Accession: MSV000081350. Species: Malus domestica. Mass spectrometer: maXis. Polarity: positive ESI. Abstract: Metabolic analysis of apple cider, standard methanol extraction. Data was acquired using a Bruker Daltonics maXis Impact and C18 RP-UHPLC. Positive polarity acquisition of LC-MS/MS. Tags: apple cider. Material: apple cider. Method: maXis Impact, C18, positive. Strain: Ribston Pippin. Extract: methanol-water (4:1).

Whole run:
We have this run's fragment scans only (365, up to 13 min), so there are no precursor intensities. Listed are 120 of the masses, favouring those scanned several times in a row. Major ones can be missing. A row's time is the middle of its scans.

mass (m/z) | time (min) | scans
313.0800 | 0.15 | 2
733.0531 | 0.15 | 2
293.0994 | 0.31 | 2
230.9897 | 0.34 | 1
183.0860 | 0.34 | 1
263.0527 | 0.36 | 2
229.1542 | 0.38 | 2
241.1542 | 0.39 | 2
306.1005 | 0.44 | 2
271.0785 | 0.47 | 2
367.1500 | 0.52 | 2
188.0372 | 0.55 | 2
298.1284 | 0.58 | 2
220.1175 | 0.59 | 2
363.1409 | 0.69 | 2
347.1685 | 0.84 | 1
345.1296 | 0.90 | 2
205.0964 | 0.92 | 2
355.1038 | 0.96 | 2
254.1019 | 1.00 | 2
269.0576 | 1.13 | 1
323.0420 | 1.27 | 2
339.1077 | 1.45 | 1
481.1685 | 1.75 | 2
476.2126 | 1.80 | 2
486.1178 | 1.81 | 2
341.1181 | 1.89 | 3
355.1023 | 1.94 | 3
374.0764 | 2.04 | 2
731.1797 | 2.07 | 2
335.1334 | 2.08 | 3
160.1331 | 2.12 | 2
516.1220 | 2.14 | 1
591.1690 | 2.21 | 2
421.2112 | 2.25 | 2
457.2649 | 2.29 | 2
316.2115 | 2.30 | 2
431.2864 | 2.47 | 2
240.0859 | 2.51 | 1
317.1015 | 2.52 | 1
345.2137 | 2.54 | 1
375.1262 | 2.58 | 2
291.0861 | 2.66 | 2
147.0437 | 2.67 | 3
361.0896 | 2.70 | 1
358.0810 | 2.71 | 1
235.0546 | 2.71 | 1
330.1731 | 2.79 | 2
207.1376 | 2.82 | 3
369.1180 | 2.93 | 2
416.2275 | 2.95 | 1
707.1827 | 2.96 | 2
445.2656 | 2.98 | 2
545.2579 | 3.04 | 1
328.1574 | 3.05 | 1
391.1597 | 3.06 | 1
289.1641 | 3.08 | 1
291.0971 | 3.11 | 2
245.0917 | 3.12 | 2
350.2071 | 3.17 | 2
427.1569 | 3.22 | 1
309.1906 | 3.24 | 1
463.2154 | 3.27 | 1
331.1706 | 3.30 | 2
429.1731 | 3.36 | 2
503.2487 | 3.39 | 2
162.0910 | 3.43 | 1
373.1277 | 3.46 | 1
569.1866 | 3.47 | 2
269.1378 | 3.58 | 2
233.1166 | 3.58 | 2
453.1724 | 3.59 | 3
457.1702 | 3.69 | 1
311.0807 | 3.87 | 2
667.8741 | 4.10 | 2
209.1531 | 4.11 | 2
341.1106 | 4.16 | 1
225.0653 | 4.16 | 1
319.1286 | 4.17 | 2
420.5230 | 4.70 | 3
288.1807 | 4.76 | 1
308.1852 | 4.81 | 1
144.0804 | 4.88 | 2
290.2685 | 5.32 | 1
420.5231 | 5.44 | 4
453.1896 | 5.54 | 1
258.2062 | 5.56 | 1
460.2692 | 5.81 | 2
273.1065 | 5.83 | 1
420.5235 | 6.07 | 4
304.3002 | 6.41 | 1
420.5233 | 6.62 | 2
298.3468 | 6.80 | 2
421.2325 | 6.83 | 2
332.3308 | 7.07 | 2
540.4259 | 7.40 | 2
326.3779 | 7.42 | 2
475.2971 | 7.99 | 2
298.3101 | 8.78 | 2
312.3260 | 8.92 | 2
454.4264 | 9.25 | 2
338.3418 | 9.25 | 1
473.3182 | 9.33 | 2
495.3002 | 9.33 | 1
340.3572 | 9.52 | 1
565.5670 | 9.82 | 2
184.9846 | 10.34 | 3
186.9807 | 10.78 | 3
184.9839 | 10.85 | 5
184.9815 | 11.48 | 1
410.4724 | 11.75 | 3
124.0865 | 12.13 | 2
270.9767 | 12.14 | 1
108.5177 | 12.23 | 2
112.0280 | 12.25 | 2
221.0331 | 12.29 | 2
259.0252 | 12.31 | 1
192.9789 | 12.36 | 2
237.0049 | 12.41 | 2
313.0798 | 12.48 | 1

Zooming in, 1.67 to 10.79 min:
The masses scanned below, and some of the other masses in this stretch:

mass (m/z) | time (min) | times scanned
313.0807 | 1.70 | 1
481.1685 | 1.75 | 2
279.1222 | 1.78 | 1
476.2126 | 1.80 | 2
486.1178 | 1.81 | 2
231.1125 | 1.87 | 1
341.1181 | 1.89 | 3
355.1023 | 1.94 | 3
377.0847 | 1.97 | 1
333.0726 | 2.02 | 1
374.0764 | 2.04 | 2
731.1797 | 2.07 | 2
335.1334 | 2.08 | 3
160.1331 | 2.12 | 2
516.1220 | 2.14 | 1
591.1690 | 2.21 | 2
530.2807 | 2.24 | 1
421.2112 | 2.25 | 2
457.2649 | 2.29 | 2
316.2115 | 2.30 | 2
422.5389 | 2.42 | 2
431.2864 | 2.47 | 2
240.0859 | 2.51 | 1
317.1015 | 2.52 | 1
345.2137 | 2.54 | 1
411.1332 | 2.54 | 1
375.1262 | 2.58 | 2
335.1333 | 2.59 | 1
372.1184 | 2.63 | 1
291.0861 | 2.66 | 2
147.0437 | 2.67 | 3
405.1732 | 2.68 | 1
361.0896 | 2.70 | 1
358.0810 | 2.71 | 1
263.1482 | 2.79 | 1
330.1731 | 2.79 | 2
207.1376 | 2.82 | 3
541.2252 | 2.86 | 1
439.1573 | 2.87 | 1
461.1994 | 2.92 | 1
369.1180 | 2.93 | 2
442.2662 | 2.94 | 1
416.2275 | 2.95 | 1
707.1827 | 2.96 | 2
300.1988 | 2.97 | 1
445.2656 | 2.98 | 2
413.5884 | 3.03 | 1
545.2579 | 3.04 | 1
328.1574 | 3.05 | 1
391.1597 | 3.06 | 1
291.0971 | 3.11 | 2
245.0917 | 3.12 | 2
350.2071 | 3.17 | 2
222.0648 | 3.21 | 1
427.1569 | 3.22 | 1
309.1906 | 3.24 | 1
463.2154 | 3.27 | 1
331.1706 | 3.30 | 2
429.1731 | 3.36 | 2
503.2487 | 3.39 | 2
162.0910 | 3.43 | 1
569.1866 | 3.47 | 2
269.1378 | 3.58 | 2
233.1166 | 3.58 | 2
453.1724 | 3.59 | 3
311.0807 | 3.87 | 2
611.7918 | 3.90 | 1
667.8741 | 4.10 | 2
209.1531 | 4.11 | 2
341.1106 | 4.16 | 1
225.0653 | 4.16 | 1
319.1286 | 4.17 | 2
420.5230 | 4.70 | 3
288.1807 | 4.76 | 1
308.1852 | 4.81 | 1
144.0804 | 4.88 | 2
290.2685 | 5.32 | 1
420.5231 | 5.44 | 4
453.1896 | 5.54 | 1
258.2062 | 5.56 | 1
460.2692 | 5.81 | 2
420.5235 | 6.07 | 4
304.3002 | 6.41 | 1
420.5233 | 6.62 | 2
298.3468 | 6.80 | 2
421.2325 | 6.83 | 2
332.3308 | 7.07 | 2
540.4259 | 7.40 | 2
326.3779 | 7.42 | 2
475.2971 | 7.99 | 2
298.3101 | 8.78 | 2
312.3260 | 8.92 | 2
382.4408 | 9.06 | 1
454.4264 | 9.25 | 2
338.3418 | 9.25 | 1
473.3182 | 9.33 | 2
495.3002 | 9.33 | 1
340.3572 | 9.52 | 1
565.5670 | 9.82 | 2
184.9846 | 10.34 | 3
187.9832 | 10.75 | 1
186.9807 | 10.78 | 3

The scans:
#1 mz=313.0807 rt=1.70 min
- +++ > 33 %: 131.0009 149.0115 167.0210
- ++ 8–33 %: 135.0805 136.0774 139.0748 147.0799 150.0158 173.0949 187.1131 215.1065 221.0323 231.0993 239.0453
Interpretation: Likely metal adduct ion. This scan alone may not settle the call. (p = 0.80)

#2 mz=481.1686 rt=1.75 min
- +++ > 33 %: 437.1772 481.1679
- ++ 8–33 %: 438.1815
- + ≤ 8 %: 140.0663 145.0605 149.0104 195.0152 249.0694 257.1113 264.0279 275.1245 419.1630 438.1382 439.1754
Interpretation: Best ion formula, uncertain: C21H30NaO11+. This scan alone may not settle the call. (p = 0.57).
Assigned peaks: 275.1245: C14H20NaO4+; 437.1772: C20H30NaO9+ (CO2 lost); 481.1679: C21H30NaO11+ precursor

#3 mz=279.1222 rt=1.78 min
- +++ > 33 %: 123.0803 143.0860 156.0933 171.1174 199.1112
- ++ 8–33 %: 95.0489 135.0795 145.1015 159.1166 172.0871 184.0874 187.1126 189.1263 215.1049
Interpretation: C15H19O5+; most likely C15H18O5 as [M+H]+. No structure assigned. (p = 0.90).
Assigned peaks: 95.0489: C6H7O+ (C9H12O4 lost); 123.0803: C8H11O+ (C7H8O4 lost); 135.0795: C9H11O+ (C6H8O4 lost); 143.0860: C11H11+ (C4H8O5 lost); 145.1015: C11H13+ (C4H6O5 lost); 156.0933: C12H12+•; 159.1166: C12H15+ (C3H4O5 lost); 171.1174: C13H15+ (C2H4O5 lost); 172.0871: C12H12O+•; 184.0874: C13H12O+•; 189.1263: C13H17O+ (C2H2O4 lost); 199.1112: C14H15O+ (CH4O4 lost); 215.1049: C14H15O2+ (CH2O2 + H2O lost)

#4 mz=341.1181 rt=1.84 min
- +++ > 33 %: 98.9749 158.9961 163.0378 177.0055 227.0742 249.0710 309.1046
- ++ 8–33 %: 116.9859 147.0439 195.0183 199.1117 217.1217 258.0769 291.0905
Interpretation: Likely calcium adduct ion: CaC17H21N2O3+. (p = 0.57)

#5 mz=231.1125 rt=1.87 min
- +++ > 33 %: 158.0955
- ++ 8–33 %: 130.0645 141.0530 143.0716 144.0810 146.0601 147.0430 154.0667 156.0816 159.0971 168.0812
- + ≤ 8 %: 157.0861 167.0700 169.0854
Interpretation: Likely Tetrahydroharman-3-carboxylic acid, CC1NC(C(=O)O)Cc2c1[nH]c1ccccc21 (C13H14N2O2, [M+H]+). (p = 0.80). Likely class: Harmala alkaloids. This scan alone may not settle the call.
Assigned peaks: 130.0645: C9H8N+ indolylmethyl (quinolinium); 143.0716: C10H9N+•; 144.0810: C10H10N+ (C3H5NO2 lost); 146.0601: C9H8NO+ (C4H7NO lost); 147.0430: C9H7O2+ (C4H8N2 lost); 158.0955: C11H12N+ (C2H3NO2 lost); 168.0812: C12H10N+ (CH5NO2 lost)
Structure candidates for C13H14N2O2 [M+H]+, most likely first: Tetrahydroharman-3-carboxylic acid, CC1NC(C(=O)O)Cc2c1[nH]c1ccccc21: 0.80; something else: 0.20

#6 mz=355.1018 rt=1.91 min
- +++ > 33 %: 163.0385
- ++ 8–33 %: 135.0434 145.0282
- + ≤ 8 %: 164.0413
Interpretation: [M+H]+, C16H18O9, O=C(C=Cc1ccc(O)c(O)c1)OC1CC(O)(C(=O)O)CC(O)C1O, Chlorogenic Acid [level 2] Ambiguous: Cryptochlorogenic acid (O=C(C=Cc1ccc(O)c(O)c1)OC1C(O)CC(O)(C(=O)O)CC1O) fits too. Belongs to Organooxygen compounds.
Assigned peaks: 135.0434: C8H7O2+; 145.0282: C9H5O2+; 163.0385: C9H7O3+ (C7H12O6 lost)

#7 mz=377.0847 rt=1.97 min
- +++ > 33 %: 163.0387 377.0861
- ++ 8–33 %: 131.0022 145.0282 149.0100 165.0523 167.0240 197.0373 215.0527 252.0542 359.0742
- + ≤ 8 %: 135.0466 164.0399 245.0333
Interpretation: Appears at about the same time as scan 6, and together they fit one molecule, C16H18O9, as [M+H]+ there and [M+Na]+ here. Going by this scan only: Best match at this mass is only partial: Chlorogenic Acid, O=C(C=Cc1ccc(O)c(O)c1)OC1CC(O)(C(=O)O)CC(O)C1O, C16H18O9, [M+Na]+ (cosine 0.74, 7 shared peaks).

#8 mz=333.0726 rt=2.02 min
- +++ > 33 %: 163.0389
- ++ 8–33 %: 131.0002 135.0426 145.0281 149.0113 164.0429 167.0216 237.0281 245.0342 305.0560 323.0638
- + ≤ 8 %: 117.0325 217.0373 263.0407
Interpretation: Likely calcium adduct ion: CaC8H22N2O7Cl+. (p = 0.52)

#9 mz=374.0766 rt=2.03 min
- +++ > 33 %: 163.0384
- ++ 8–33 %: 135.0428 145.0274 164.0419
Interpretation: No annotation.

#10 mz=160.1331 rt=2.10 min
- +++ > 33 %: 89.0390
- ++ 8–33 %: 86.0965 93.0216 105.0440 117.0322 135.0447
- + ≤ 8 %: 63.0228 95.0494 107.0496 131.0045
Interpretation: Best ion formula, uncertain: C8H18NO2+. Much of the strong signal is not assigned to this ion.

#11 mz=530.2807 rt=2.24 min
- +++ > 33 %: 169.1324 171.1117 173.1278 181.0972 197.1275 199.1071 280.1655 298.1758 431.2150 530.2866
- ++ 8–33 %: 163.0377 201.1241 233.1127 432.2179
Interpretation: No annotation.

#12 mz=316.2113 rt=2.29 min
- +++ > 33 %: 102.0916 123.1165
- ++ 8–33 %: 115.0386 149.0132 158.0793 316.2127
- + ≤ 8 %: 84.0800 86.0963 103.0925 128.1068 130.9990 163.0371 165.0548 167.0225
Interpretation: C16H30NO5+; most likely C16H29NO5 as [M+H]+. No structure assigned. (p = 0.84).
Assigned peaks: 84.0800: C5H10N+; 86.0963: C5H12N+; 102.0916: C5H12NO+; 115.0386: C5H7O3+; 123.1165: C9H15+ (C7H15NO5 lost); 128.1068: C7H14NO+ (C9H16O4 lost); 165.0548: C9H9O3+; 316.2127: C16H30NO5+ precursor
Structure candidates for C16H29NO5 [M+H]+, most likely first: COC(=O)CCC(=O)OCCN1C(C)(C)CC(O)CC1(C)C: 0.21; COC(=O)CCC(=O)OC1CC(C)(C)N(CCO)C(C)(C)C1 (in silico): 0.06; something else: 0.73

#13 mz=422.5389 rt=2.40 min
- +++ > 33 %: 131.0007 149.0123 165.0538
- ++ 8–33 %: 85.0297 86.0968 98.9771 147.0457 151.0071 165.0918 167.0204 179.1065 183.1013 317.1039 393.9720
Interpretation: Fragments with one fitting formula: 86.0968 C5H12N+.

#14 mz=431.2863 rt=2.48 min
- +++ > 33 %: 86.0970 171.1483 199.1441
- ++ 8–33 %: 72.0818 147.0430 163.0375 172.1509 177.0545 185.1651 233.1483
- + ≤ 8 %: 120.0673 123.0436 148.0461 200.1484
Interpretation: C20H39N4O6+; most likely C20H38N4O6 as [M+H]+. No structure assigned. (p = 0.98).
Assigned peaks: 86.0970: C5H12N+; 123.0436: C7H7O2+; 147.0430: C9H7O2+; 163.0375: C7H5N3O2+•; 171.1483: C9H19N2O+; 177.0545: C10H9O3+; 185.1651: C10H21N2O+; 199.1441: C10H19N2O2+; 233.1483: C10H21N2O4+ (C10H18N2O2 lost)
Structure candidates for C20H38N4O6 [M+H]+, most likely first: CC(C)CC(NC(=O)C(NC(=O)C(N)C(C)C)C(C)C)C(=O)NC(C(=O)O)C(C)O (in silico): 0.08; CCC(C)C(NC(=O)C(NC(=O)C(N)C(C)C)C(C)C)C(=O)NC(C(=O)O)C(C)O (in silico): 0.05; something else: 0.87

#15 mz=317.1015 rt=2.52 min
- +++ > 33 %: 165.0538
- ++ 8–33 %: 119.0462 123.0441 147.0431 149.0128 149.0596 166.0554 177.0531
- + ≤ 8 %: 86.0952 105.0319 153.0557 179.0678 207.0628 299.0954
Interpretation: C17H17O6+; most likely C17H16O6 as [M+H]+. No structure assigned. This scan alone may not settle the call. (p = 0.74).
Assigned peaks: 123.0441: C7H7O2+ (C10H10O4 lost); 147.0431: C9H7O2+ (C8H10O4 lost); 149.0596: C9H9O2+ (C8H8O4 lost); 165.0538: C9H9O3+ (C8H8O3 lost)

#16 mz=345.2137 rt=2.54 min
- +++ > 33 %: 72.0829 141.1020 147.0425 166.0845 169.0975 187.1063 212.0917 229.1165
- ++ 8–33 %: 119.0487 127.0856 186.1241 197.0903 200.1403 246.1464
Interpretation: C15H29N4O5+; most likely C15H28N4O5 as [M+H]+. No structure assigned. (p = 0.97).
Assigned peaks: 119.0487: C8H7O+; 127.0856: C6H11N2O+; 141.1020: C7H13N2O+; 147.0425: C7H5N3O+•; 166.0845: C7H10N4O+•; 169.0975: C8H13N2O2+ (C7H16N2O3 lost); 186.1241: C8H16N3O2+ (C7H13NO3 lost); 187.1063: C8H15N2O3+ (C7H14N2O2 lost); 212.0917: C10H14NO4+ (C5H15N3O lost); 229.1165: C10H17N2O4+ (C5H12N2O lost)
Structure candidates for C15H28N4O5 [M+H]+, most likely first: Val-Asn-Leu, CC(C)CC(NC(=O)C(CC(N)=O)NC(=O)C(N)C(C)C)C(=O)O: 0.15; Val-Asn-Ile, CCC(C)C(NC(=O)C(CC(N)=O)NC(=O)C(N)C(C)C)C(=O)O: 0.05; something else: 0.80

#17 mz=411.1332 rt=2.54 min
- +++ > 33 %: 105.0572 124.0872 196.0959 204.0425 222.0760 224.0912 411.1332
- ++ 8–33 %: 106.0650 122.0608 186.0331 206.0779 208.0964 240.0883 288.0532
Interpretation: C17H23N4O6S+; most likely C17H22N4O6S as [M+H]+. No structure assigned. (p = 0.81).
Assigned peaks: 105.0572: C7H7N+•; 106.0650: C7H8N+; 124.0872: C6H10N3+; 196.0959: C10H14NO3+; 208.0964: C11H14NO3+; 222.0760: C11H12NO4+ (C6H11N3O2S lost); 224.0912: C11H14NO4+ (C6H9N3O2S lost); 288.0532: C11H14NO6S+ (C6H9N3 lost); 411.1332: C17H23N4O6S+ precursor
Structure candidates for C17H22N4O6S [M+H]+, most likely first: Cc1cc(C)nc(NS(=O)(=O)c2ccc(NCC(=O)C(O)C(O)CO)cc2)n1 (in silico): 0.11; something else: 0.89

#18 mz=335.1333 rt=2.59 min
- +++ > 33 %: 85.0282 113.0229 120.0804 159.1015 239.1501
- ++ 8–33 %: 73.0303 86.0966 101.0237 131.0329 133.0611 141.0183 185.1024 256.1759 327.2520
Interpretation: Losses from the precursor: C6H8O6 to 159.1015. Fragments with one fitting formula: 159.1015 C8H15O3+, 141.0183 C6H5O4+, 120.0804 C8H10N+, 113.0229 C5H5O3+, 101.0237 C4H5O3+, 86.0966 C5H12N+, 85.0282 C4H5O2+. Often a marker: 120.0804 (phenylalanine immonium), 86.0966 (leucine or isoleucine immonium); isomers are possible.

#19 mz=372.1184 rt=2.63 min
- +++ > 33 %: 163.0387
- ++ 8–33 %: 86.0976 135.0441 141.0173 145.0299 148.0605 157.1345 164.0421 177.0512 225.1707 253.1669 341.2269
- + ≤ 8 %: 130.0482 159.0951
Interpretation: Best ion formula, uncertain: C18H18N3O6+. (p = 0.54).
Assigned peaks: 135.0441: C8H7O2+; 141.0173: C6H5O4+; 148.0605: C5H10NO4+; 163.0387: C9H7O3+; 177.0512: C5H9N2O5+ (C13H9NO lost)

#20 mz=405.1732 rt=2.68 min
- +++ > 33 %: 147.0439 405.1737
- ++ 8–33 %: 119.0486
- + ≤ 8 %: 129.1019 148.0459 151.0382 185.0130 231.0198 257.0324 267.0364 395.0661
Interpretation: Best ion formula, uncertain: C16H30NaO10+. (p = 0.58).
Assigned peaks: 119.0486: C8H7O+; 147.0439: C9H7O2+; 151.0382: C8H7O3+; 405.1737: C16H30NaO10+ precursor

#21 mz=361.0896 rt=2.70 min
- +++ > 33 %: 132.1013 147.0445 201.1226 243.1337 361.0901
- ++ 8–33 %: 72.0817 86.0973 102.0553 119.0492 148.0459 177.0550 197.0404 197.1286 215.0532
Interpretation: Fragments with one fitting formula: 102.0553 C4H8NO2+.

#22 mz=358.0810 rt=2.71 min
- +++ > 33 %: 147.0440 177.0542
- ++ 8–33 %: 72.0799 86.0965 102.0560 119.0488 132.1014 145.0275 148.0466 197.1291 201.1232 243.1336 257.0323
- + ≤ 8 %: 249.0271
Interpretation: Fragments with one fitting formula: 86.0965 C5H12N+, 72.0799 C4H10N+.

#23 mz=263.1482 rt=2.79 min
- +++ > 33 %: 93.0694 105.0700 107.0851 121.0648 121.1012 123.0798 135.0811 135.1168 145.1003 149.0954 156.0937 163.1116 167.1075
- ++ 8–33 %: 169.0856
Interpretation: Candidate ion formulas, none certain: C12H23O6+, score 0.50. Fragments with one fitting formula: 163.1116 C11H15O+, 135.1168 C10H15+, 121.1012 C9H13+, 121.0648 C8H9O+, 105.0700 C8H9+.

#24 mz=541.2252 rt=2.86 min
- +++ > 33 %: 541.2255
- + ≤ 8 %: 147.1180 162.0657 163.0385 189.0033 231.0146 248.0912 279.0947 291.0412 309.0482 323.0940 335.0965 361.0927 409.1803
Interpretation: C24H38NaO12+; most likely C24H38O12 as [M+Na]+. No structure assigned. This scan alone may not settle the call. (p = 0.72).
Assigned peaks: 163.0385: C9H7O3+; 189.0033: C6H5O7+; 323.0940: C10H20NaO10+; 335.0965: C13H19O10+; 409.1803: C19H30NaO8+ (C5H8O4 lost); 541.2255: C24H38NaO12+ precursor
Structure candidates for C24H38O12 [M+Na]+, most likely first: CC(=O)C=CC12OC1(C)CC(OC1OC(COC3OCC(O)(CO)C3O)C(O)C(O)C1O)CC2(C)C: 0.15; something else: 0.85

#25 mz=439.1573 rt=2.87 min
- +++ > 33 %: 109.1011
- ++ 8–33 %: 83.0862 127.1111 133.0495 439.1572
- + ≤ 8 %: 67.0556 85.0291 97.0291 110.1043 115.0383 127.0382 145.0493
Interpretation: Best ion formula, uncertain: C19H28NaO10+. This ion alone may not settle the call. (p = 0.80).
Assigned peaks: 83.0862: C6H11+; 85.0291: C4H5O2+; 97.0291: C5H5O2+; 109.1011: C8H13+; 115.0383: C5H7O3+; 127.0382: C6H7O3+; 127.1111: C8H15O+; 133.0495: C5H9O4+; 145.0493: C6H9O4+; 439.1572: C19H28NaO10+ precursor

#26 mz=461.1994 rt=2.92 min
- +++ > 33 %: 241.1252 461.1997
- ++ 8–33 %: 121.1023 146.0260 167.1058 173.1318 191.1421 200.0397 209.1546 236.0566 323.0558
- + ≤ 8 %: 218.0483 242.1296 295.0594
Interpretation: The ion is C19H34NaO11+. This ion alone may not settle the call.

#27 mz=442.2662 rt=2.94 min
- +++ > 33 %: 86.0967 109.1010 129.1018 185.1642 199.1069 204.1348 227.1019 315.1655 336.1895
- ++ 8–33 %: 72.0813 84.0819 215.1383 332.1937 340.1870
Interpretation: C20H36N5O6+; most likely C20H35N5O6 as [M+H]+. No structure assigned. This scan alone may not settle the call. (p = 0.88).
Assigned peaks: 72.0813: C4H10N+; 86.0967: C5H12N+; 109.1010: C8H13+; 129.1018: C6H13N2O+; 185.1642: C10H21N2O+; 199.1069: C9H15N2O3+; 215.1383: C10H19N2O3+; 227.1019: C10H15N2O4+; 315.1655: C13H23N4O5+ (C7H13NO lost); 336.1895: C17H26N3O4+ (C3H10N2O2 lost); 340.1870: C16H26N3O5+ (C4H10N2O lost)

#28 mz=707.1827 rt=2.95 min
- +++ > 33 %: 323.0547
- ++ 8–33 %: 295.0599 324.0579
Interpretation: Best ion formula, uncertain: C32H35O18+. (p = 0.80).
Assigned peaks: 295.0599: C17H11O5+; 323.0547: C18H11O6+

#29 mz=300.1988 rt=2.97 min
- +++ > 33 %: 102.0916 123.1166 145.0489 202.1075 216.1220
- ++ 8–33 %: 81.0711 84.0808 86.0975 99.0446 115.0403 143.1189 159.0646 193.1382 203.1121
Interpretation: Likely magnesium adduct ion: MgC12H31NO4Na+. (p = 0.56)

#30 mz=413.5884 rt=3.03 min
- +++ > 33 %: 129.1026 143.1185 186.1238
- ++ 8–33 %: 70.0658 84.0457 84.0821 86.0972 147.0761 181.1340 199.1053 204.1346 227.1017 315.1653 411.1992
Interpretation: Fragments with one fitting formula: 147.0761 C5H11N2O3+, 143.1185 C7H15N2O+, 129.1026 C6H13N2O+, 70.0658 C4H8N+.

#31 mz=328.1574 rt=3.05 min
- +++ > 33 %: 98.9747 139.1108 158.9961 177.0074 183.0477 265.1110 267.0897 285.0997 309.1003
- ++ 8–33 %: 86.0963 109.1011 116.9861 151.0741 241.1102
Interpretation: Fragments with one fitting formula: 109.1011 C8H13+, 86.0963 C5H12N+. Often a marker: 86.0963 (leucine or isoleucine immonium); isomers are possible.

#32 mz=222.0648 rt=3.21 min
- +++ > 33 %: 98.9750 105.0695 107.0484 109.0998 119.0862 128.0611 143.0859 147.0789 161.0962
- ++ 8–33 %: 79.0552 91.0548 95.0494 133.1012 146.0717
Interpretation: Fragments with one fitting formula: 143.0859 C11H11+, 91.0548 C7H7+. Often a marker: 91.0548 (benzyl or tropylium); isomers are possible.

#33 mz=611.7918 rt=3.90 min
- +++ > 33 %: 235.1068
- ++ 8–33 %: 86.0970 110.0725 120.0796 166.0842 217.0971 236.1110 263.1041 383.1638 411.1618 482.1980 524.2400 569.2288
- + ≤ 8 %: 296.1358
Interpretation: Fragments with one fitting formula: 120.0796 C8H10N+, 86.0970 C5H12N+. Often a marker: 120.0796 (phenylalanine immonium); isomers are possible.

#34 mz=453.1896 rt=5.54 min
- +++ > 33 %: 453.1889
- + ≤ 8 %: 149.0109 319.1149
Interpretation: C24H30NaO7+; most likely C24H30O7 as [M+Na]+. No structure assigned. (p = 0.80). Likely class: Benzene and substituted derivatives. This ion alone may not settle the call.
Assigned peaks: 319.1149: C15H20NaO6+ (C9H10O lost); 453.1889: C24H30NaO7+ precursor

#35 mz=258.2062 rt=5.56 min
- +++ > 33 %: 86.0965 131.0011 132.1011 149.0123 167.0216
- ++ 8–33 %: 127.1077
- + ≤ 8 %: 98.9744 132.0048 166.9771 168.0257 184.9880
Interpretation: Best ion formula, uncertain: C14H28NO3+. This spectrum alone may not be enough to confirm it. (p = 0.55).
Assigned peaks: 86.0965: C5H12N+ (C9H16O3 lost); 132.1011: C6H14NO2+ (C8H14O lost)

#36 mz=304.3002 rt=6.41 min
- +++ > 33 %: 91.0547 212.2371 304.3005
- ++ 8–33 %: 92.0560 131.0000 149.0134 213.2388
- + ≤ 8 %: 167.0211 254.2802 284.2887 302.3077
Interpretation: Candidate ion formulas, none certain: C21H38N+, score 0.74. Under C21H38N+: peaks explained: 212.2371 C14H30N+, 91.0547 C7H7+.

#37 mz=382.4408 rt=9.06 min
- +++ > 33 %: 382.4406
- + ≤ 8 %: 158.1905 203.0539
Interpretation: Best ion formula, uncertain: C26H56N+. This scan alone may not settle the call. (p = 0.85).
Assigned peaks: 158.1905: C10H24N+; 382.4406: C26H56N+ precursor

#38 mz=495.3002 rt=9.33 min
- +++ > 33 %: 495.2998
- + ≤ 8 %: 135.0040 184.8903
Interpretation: The ion is C29H45NaO3P+. This ion alone may not settle the call.

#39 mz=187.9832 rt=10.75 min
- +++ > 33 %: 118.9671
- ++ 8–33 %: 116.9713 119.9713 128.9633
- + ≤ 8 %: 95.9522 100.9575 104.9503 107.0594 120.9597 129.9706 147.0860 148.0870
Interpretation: Likely inorganic or metal-containing ion. (p = 0.65)

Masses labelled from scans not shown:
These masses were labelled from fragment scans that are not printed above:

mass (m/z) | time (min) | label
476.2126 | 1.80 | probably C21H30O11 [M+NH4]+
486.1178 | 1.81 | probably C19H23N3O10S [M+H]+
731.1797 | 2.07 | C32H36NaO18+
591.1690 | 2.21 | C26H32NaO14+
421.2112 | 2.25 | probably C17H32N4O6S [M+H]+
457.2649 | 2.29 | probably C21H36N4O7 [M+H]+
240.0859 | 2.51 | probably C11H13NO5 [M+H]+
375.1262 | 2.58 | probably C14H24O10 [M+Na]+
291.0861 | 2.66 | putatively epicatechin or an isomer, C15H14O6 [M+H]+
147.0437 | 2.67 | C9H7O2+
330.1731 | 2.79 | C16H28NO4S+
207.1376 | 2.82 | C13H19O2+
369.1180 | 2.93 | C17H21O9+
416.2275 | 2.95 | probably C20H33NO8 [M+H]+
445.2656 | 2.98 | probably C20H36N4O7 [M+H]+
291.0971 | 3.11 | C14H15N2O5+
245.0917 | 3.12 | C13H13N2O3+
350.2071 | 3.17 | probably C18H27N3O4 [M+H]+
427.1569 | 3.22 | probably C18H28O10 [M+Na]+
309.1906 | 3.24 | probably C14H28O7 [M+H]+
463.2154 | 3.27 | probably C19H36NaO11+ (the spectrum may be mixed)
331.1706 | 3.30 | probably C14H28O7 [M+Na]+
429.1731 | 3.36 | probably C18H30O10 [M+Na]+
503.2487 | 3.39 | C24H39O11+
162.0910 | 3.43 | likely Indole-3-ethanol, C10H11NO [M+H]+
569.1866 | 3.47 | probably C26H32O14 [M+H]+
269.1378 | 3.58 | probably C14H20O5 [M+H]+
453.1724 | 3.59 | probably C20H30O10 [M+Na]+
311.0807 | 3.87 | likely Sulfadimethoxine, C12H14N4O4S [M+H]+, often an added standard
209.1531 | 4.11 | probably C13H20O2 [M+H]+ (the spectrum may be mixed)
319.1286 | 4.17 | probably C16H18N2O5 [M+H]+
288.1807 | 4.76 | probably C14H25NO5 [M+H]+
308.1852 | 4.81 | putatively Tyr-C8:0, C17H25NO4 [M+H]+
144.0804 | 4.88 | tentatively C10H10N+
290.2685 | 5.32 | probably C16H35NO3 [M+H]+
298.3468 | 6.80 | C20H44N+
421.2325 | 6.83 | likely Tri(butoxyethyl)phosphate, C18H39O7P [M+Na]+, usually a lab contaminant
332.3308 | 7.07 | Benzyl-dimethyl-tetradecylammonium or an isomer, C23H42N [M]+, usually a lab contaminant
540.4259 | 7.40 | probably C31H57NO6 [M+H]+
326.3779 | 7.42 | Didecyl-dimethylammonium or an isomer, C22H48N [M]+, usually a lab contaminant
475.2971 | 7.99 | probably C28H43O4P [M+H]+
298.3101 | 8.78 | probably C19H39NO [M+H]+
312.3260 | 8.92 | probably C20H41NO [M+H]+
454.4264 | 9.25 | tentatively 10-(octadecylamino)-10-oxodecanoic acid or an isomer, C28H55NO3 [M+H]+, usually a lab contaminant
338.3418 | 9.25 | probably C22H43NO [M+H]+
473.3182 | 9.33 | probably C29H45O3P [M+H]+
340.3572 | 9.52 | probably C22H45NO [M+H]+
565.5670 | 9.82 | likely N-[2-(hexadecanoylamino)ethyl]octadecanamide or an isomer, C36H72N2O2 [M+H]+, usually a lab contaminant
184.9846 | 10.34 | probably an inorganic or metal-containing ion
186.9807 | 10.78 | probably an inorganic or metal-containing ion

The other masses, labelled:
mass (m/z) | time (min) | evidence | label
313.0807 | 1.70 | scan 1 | probably a metal adduct ion
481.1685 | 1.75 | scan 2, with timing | probably [M+Na]+ of the molecule that gives 476.2126 (C21H30O11)
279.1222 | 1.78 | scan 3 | probably C15H18O5 [M+H]+
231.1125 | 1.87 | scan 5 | likely Tetrahydroharman-3-carboxylic acid, C13H14N2O2 [M+H]+
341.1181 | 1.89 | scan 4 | probably a calcium adduct ion
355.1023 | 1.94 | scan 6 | putatively Chlorogenic Acid or an isomer, C16H18O9 [M+H]+
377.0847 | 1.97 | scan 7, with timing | probably [M+Na]+ of the molecule that gives 355.1023 (putatively Chlorogenic Acid or an isomer)
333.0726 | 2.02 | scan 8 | probably a calcium adduct ion
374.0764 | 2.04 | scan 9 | unassigned
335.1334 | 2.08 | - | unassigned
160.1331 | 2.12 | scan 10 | tentatively C8H18NO2+ (the spectrum may be mixed)
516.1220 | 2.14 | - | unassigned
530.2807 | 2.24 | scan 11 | unassigned
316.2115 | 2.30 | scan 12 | probably C16H29NO5 [M+H]+
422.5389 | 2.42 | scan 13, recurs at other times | unassigned (perhaps background, or a peak's tail)
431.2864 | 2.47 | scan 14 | probably C20H38N4O6 [M+H]+
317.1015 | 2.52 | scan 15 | probably C17H16O6 [M+H]+
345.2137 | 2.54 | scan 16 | probably C15H28N4O5 [M+H]+
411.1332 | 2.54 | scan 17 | probably C17H22N4O6S [M+H]+
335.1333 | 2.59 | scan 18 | unassigned
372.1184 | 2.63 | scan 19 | tentatively C18H18N3O6+
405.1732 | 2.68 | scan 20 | tentatively C16H30NaO10+
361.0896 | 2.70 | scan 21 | unassigned
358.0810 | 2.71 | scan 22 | unassigned
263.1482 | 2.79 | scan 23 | unassigned
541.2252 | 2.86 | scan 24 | probably C24H38O12 [M+Na]+
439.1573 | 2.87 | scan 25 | tentatively C19H28NaO10+
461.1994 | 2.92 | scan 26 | probably C19H34NaO11+
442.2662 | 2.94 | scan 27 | probably C20H35N5O6 [M+H]+
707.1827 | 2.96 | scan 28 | tentatively C32H35O18+
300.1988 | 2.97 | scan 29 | probably a magnesium adduct ion
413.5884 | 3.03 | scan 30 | unassigned
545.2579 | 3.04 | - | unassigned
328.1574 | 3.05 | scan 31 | unassigned
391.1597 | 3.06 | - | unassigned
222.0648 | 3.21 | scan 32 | unassigned
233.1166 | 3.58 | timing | probably [M+H-2H2O]+ of the molecule that gives 269.1378 (C14H20O5)
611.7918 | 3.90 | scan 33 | unassigned
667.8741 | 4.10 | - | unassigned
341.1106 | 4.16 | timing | probably [M+Na]+ of the molecule that gives 319.1286 (C16H18N2O5)
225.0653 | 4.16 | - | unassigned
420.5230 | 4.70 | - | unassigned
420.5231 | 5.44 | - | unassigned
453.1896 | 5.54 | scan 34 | probably C24H30O7 [M+Na]+
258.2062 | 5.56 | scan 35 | tentatively C14H28NO3+
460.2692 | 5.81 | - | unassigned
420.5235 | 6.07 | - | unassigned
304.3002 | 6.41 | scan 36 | unassigned
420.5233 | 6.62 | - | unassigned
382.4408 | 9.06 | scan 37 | tentatively C26H56N+
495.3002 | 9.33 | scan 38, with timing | probably [M+Na]+ of the molecule that gives 473.3182 (C29H45O3P)
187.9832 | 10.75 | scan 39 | probably an inorganic or metal-containing ion

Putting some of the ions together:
- At 1.80 min, 2 masses probably come from one molecule, C21H30O11: 476.2126 [M+NH4]+ and 481.1685 [M+Na]+.
- At 1.94 min, 2 masses probably come from one molecule, putatively Chlorogenic Acid or an isomer (C16H18O9): 355.1023 [M+H]+ and 377.0847 [M+Na]+.
- At 3.58 min, 2 masses probably come from one molecule, C14H20O5: 269.1378 [M+H]+ and 233.1166 [M+H-2H2O]+.
- At 4.17 min, 2 masses probably come from one molecule, C16H18N2O5: 319.1286 [M+H]+ and 341.1106 [M+Na]+.
- At 9.33 min, 2 masses probably come from one molecule, C29H45O3P: 473.3182 [M+H]+ and 495.3002 [M+Na]+.